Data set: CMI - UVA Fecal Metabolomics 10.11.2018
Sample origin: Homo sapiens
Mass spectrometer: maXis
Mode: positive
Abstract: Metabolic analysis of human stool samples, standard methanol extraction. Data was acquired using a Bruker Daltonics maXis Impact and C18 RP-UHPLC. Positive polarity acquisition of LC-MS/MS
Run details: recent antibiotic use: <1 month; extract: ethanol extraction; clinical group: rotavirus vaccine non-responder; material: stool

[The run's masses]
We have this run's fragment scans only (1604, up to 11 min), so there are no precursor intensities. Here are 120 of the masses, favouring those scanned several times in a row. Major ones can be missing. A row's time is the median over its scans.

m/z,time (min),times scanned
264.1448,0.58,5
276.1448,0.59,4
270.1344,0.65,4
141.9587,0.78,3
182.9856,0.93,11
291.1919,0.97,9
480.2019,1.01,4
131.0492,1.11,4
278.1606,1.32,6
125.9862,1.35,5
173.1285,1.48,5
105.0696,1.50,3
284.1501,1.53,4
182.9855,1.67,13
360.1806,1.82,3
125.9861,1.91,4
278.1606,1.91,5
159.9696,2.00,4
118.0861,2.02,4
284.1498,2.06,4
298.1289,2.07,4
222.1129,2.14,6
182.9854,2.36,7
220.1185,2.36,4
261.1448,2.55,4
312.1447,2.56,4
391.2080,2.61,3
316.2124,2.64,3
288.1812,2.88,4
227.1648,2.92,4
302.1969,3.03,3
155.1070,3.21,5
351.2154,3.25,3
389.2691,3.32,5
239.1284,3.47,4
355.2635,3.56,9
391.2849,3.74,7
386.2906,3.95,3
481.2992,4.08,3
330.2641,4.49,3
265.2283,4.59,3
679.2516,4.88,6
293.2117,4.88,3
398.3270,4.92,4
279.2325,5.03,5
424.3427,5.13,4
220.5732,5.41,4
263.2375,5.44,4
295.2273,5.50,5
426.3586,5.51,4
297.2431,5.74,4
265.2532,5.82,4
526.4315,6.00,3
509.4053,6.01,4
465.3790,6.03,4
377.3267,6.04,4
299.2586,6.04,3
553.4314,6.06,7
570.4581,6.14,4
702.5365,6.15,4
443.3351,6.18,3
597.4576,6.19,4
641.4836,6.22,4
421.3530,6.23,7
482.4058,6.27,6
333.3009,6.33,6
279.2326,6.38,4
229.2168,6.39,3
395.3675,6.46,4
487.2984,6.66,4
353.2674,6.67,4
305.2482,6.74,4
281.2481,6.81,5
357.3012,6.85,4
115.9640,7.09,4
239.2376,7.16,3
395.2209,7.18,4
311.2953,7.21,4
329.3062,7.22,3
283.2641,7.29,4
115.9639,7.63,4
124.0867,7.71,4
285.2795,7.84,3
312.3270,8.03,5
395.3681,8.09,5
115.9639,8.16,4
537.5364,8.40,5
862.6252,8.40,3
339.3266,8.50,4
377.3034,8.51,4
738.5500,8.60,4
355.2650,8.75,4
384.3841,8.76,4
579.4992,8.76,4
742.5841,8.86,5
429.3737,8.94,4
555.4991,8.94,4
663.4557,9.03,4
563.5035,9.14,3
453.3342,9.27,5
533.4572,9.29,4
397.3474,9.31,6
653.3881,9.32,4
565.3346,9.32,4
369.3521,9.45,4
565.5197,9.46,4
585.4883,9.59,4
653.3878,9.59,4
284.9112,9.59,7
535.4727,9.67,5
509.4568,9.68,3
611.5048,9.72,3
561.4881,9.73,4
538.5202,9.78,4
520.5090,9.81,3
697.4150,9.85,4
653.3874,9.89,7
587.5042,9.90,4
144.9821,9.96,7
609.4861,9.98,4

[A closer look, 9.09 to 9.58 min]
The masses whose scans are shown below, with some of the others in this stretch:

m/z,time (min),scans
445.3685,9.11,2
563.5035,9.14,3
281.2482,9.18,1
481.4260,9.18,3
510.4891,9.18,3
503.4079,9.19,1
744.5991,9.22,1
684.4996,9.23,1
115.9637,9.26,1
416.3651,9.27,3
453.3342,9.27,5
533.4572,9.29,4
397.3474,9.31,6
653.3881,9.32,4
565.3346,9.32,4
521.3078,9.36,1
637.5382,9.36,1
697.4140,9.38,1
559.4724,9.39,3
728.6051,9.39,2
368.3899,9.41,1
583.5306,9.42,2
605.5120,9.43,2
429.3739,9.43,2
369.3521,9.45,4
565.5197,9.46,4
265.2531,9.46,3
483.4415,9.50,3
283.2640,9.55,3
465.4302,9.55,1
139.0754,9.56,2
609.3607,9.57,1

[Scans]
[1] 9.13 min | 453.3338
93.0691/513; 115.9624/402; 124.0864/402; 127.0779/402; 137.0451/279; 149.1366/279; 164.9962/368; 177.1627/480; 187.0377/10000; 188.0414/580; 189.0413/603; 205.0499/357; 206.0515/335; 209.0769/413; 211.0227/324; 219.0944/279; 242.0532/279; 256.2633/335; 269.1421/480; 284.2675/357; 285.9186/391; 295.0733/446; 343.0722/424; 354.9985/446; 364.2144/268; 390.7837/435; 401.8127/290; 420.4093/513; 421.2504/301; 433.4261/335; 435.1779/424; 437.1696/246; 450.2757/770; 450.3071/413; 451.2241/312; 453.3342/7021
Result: Ion formula probably C28H46NaO3+. This ion alone may not settle the call.

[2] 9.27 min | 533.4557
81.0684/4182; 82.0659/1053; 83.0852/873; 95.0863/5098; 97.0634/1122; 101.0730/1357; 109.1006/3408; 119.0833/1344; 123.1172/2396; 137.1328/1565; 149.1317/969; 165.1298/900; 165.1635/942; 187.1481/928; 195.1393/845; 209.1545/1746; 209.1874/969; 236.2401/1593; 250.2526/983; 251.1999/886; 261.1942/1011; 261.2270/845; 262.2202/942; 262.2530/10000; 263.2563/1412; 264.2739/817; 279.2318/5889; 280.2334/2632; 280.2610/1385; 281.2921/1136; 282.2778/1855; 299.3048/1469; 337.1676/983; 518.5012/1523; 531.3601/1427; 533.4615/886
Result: Small ions: 165.1635 C12H21+, 137.1328 C10H17+, 123.1172 C9H15+, 83.0852 C6H11+.

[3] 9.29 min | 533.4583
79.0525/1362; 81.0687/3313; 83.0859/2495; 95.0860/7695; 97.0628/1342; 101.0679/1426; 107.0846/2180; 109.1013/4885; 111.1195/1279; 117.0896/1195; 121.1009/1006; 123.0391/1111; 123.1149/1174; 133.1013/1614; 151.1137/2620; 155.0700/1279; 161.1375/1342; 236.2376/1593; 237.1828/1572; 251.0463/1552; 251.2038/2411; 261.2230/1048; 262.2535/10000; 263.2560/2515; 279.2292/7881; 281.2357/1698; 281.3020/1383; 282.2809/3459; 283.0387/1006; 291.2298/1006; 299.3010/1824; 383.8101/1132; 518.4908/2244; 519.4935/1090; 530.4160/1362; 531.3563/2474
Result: Small ions: 155.0700 C8H11O3+, 133.1013 C10H13+, 121.1009 C9H13+, 109.1013 C8H13+, 95.0860 C7H11+, 83.0859 C6H11+.

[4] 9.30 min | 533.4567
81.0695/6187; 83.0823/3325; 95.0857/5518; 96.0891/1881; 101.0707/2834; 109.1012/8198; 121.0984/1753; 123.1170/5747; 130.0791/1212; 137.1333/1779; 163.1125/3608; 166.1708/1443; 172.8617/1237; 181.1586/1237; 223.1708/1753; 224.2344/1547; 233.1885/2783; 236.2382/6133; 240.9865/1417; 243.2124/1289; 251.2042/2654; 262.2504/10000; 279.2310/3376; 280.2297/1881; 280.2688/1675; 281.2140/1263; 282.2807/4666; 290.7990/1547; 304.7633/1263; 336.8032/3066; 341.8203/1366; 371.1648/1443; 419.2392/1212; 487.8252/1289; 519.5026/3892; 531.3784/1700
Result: Ion formula probably C34H61O4+. Much of the strong signal is not assigned to this ion.

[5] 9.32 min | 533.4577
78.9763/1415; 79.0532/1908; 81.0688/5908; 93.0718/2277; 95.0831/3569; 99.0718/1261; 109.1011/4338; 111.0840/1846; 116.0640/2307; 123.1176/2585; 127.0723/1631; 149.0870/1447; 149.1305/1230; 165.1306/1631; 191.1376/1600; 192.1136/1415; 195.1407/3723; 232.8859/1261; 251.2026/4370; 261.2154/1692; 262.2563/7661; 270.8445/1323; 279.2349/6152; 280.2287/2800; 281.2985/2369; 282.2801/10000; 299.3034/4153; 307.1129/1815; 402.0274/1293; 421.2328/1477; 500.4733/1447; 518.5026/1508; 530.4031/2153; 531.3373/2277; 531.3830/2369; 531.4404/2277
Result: Ion formula probably C34H61O4+. Much of the strong signal is not assigned to this ion.

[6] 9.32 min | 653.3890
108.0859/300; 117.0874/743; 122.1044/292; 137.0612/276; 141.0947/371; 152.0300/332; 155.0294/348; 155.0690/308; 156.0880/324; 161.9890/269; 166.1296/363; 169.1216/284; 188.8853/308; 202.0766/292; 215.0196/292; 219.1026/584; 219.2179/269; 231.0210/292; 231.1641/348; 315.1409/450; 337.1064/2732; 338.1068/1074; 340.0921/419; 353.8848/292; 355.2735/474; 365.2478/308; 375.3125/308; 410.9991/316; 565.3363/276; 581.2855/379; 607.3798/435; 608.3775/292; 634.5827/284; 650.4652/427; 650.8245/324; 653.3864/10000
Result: Ion formula probably C35H57O11+. A better scan would help confirm this.

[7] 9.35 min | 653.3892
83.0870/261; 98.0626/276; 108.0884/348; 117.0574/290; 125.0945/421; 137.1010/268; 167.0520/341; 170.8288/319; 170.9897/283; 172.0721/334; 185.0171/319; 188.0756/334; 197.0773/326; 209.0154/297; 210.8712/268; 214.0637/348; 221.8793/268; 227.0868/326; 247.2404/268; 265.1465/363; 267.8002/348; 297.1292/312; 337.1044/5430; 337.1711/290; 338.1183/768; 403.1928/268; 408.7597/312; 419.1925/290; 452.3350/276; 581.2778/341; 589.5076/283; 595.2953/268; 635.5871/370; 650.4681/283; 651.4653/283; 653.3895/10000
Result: Ion formula probably C35H57O11+. A better scan would help confirm this.

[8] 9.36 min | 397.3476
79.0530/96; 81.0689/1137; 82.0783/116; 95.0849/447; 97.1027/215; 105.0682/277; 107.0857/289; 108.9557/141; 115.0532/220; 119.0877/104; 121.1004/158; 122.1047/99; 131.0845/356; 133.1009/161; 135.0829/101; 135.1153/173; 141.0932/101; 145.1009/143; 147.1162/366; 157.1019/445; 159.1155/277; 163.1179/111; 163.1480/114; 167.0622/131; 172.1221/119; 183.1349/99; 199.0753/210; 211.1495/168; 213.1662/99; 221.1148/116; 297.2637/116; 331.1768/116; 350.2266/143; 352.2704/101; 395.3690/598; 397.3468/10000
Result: Ion formula C28H45O+; adduct and structure open.

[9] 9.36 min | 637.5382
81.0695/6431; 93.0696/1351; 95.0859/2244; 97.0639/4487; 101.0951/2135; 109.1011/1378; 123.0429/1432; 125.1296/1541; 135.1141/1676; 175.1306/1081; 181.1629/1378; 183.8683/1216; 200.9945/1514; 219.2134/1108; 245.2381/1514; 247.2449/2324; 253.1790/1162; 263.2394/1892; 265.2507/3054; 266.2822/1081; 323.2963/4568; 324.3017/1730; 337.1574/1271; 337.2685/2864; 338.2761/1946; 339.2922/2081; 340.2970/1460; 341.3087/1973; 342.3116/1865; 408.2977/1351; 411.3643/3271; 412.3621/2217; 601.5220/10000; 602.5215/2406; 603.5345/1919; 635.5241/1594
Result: Small ions: 109.1011 C8H13+, 95.0859 C7H11+, 93.0696 C7H9+, 81.0695 C6H9+.

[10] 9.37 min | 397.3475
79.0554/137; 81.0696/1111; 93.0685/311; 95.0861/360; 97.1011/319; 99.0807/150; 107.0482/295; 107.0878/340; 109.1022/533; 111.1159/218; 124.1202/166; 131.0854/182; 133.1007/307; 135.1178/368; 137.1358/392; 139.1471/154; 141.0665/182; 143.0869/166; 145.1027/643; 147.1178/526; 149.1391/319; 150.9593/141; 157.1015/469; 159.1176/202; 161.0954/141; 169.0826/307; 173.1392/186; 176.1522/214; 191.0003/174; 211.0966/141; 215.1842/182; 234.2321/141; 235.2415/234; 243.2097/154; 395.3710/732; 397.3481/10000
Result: Ion formula probably C28H45O+.

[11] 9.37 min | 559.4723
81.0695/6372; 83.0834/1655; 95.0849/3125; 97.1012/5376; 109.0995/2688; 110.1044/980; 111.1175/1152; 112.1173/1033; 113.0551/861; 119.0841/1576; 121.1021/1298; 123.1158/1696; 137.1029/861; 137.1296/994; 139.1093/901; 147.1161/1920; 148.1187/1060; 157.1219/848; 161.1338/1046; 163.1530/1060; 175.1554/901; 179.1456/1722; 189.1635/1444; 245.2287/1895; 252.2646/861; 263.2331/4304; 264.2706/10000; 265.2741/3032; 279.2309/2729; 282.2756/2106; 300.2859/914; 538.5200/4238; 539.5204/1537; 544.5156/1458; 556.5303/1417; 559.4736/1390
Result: Small ions: 157.1219 C9H17O2+, 97.1012 C7H13+, 81.0695 C6H9+.

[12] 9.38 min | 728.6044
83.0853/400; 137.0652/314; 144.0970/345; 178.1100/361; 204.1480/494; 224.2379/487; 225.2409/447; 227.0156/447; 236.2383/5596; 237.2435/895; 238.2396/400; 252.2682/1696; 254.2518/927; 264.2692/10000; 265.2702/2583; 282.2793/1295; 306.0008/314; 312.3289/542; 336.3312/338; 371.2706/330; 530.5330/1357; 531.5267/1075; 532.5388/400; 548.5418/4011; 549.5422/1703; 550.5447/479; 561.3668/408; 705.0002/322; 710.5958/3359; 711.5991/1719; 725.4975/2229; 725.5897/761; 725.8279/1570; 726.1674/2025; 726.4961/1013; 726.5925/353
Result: Fragments are those of a hexosylceramide. Mass fits HexCer 36:1;O2, C42H81NO8, as [M+H]+. Only the total of carbons and double bonds is known.
Fragment ions: 83.0853 C6H11+; 224.2379 C15H30N+; 236.2383 C16H30N+; 252.2682 C17H34N+; 264.2692 C18H34N+; 282.2793 C18H36NO+; 548.5418 C36H70NO2+

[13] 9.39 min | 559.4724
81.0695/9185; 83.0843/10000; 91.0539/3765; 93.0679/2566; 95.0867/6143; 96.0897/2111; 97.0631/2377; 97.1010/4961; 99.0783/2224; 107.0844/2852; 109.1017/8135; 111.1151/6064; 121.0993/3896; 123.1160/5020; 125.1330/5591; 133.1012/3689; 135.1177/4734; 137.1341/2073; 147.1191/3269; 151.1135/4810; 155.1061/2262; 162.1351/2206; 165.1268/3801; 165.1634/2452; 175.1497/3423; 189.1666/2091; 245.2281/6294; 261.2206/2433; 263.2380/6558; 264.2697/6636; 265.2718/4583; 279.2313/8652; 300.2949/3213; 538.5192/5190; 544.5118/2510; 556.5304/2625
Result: Small ions: 165.1634 C12H21+, 133.1012 C10H13+, 125.1330 C9H17+, 109.1017 C8H13+, 97.1010 C7H13+, 91.0539 C7H7+, 81.0695 C6H9+. Commonly read as 91.0539 (benzyl or tropylium), though other structures fit.

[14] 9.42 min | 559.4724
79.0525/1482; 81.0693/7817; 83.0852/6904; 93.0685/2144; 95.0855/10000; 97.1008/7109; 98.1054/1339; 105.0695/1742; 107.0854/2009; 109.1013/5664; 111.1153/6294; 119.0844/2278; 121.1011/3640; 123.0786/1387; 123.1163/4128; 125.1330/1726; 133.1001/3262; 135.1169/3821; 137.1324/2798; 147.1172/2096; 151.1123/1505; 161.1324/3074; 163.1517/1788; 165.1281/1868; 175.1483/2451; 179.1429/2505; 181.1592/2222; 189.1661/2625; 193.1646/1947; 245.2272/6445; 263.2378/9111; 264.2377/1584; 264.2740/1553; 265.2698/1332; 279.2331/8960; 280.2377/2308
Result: Small ions: 161.1324 C12H17+, 151.1123 C10H15O+, 147.1172 C11H15+, 137.1324 C10H17+, 135.1169 C10H15+, 125.1330 C9H17+, 121.1011 C9H13+, 109.1013 C8H13+, 107.0854 C8H11+, 105.0695 C8H9+, 97.1008 C7H13+, 95.0855 C7H11+, 83.0852 C6H11+.

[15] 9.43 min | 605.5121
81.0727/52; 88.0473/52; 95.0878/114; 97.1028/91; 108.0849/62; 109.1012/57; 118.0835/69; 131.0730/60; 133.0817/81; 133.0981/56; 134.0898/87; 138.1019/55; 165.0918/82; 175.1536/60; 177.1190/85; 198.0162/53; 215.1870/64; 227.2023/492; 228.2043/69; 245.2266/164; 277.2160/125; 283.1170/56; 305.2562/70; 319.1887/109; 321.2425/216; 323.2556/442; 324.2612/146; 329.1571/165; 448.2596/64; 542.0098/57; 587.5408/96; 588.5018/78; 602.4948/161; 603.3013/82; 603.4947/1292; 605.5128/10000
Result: Ion formula probably C36H70NaO5+. This ion alone may not settle the call.

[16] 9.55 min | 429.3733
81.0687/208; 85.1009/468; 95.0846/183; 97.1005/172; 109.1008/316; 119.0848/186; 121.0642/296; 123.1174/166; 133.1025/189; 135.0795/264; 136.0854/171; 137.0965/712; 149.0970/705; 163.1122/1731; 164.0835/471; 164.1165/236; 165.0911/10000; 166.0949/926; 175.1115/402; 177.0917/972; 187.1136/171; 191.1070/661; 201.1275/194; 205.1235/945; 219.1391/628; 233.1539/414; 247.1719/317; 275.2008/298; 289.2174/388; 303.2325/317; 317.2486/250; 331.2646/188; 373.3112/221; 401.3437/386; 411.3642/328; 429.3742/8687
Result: Ion formula C29H49O2+; adduct and structure open. Class: Prenol lipids.
Fragment ions: 85.1009 C6H13+; 137.0965 C9H13O+; 149.0970 C10H13O+; 163.1122 C11H15O+; 165.0911 C10H13O2+; 175.1115 C12H15O+; 177.0917 C11H13O2+; 191.1070 C12H15O2+; 233.1539 C15H21O2+; 429.3742 C29H49O2+ precursor

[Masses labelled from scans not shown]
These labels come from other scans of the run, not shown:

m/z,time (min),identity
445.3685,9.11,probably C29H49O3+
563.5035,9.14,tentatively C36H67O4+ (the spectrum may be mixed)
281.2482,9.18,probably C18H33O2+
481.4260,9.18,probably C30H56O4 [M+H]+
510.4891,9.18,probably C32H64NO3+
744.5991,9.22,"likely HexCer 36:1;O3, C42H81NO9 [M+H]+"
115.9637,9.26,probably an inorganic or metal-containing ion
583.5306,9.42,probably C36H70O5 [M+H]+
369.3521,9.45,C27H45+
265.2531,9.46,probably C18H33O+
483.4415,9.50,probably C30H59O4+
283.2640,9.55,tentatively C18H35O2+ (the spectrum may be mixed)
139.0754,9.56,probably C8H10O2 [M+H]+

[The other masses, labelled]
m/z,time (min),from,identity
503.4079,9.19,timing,probably [M+Na]+ of the molecule that gives 481.4260 (C30H56O4)
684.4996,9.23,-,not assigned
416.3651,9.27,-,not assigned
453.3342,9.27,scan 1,tentatively C28H46NaO3+
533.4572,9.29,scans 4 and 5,tentatively C34H61O4+ (the spectrum may be mixed)
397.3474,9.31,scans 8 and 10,probably C28H45O+
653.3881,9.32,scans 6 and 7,"tentatively C35H57O11+, in a PEG-type series, so probably a contaminant"
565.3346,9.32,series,"likely an ethoxylated polymer, in a series with steps of C2H4O"
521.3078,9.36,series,"likely an ethoxylated polymer, in a series with steps of C2H4O"
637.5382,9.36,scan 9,not assigned
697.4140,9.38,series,"likely an ethoxylated polymer, in a series with steps of C2H4O"
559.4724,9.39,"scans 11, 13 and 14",not assigned
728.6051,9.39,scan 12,"HexCer 36:1;O2, C42H81NO8 [M+H]+"
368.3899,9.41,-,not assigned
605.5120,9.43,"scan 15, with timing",probably [M+Na]+ of the molecule that gives 583.5306 (C36H70O5)
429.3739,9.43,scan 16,C29H49O2+
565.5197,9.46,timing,probably [M+H-H2O]+ of the molecule that gives 583.5306 (C36H70O5)
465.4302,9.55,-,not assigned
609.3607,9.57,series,"likely an ethoxylated polymer, in a series with steps of C2H4O"

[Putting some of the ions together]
- At 9.18 min, 2 masses probably come from one molecule, C30H56O4: 481.4260 [M+H]+ and 503.4079 [M+Na]+.
- At 9.42 min, 3 masses probably come from one molecule, C36H70O5: 583.5306 [M+H]+, 605.5120 [M+Na]+ and 565.5197 [M+H-H2O]+.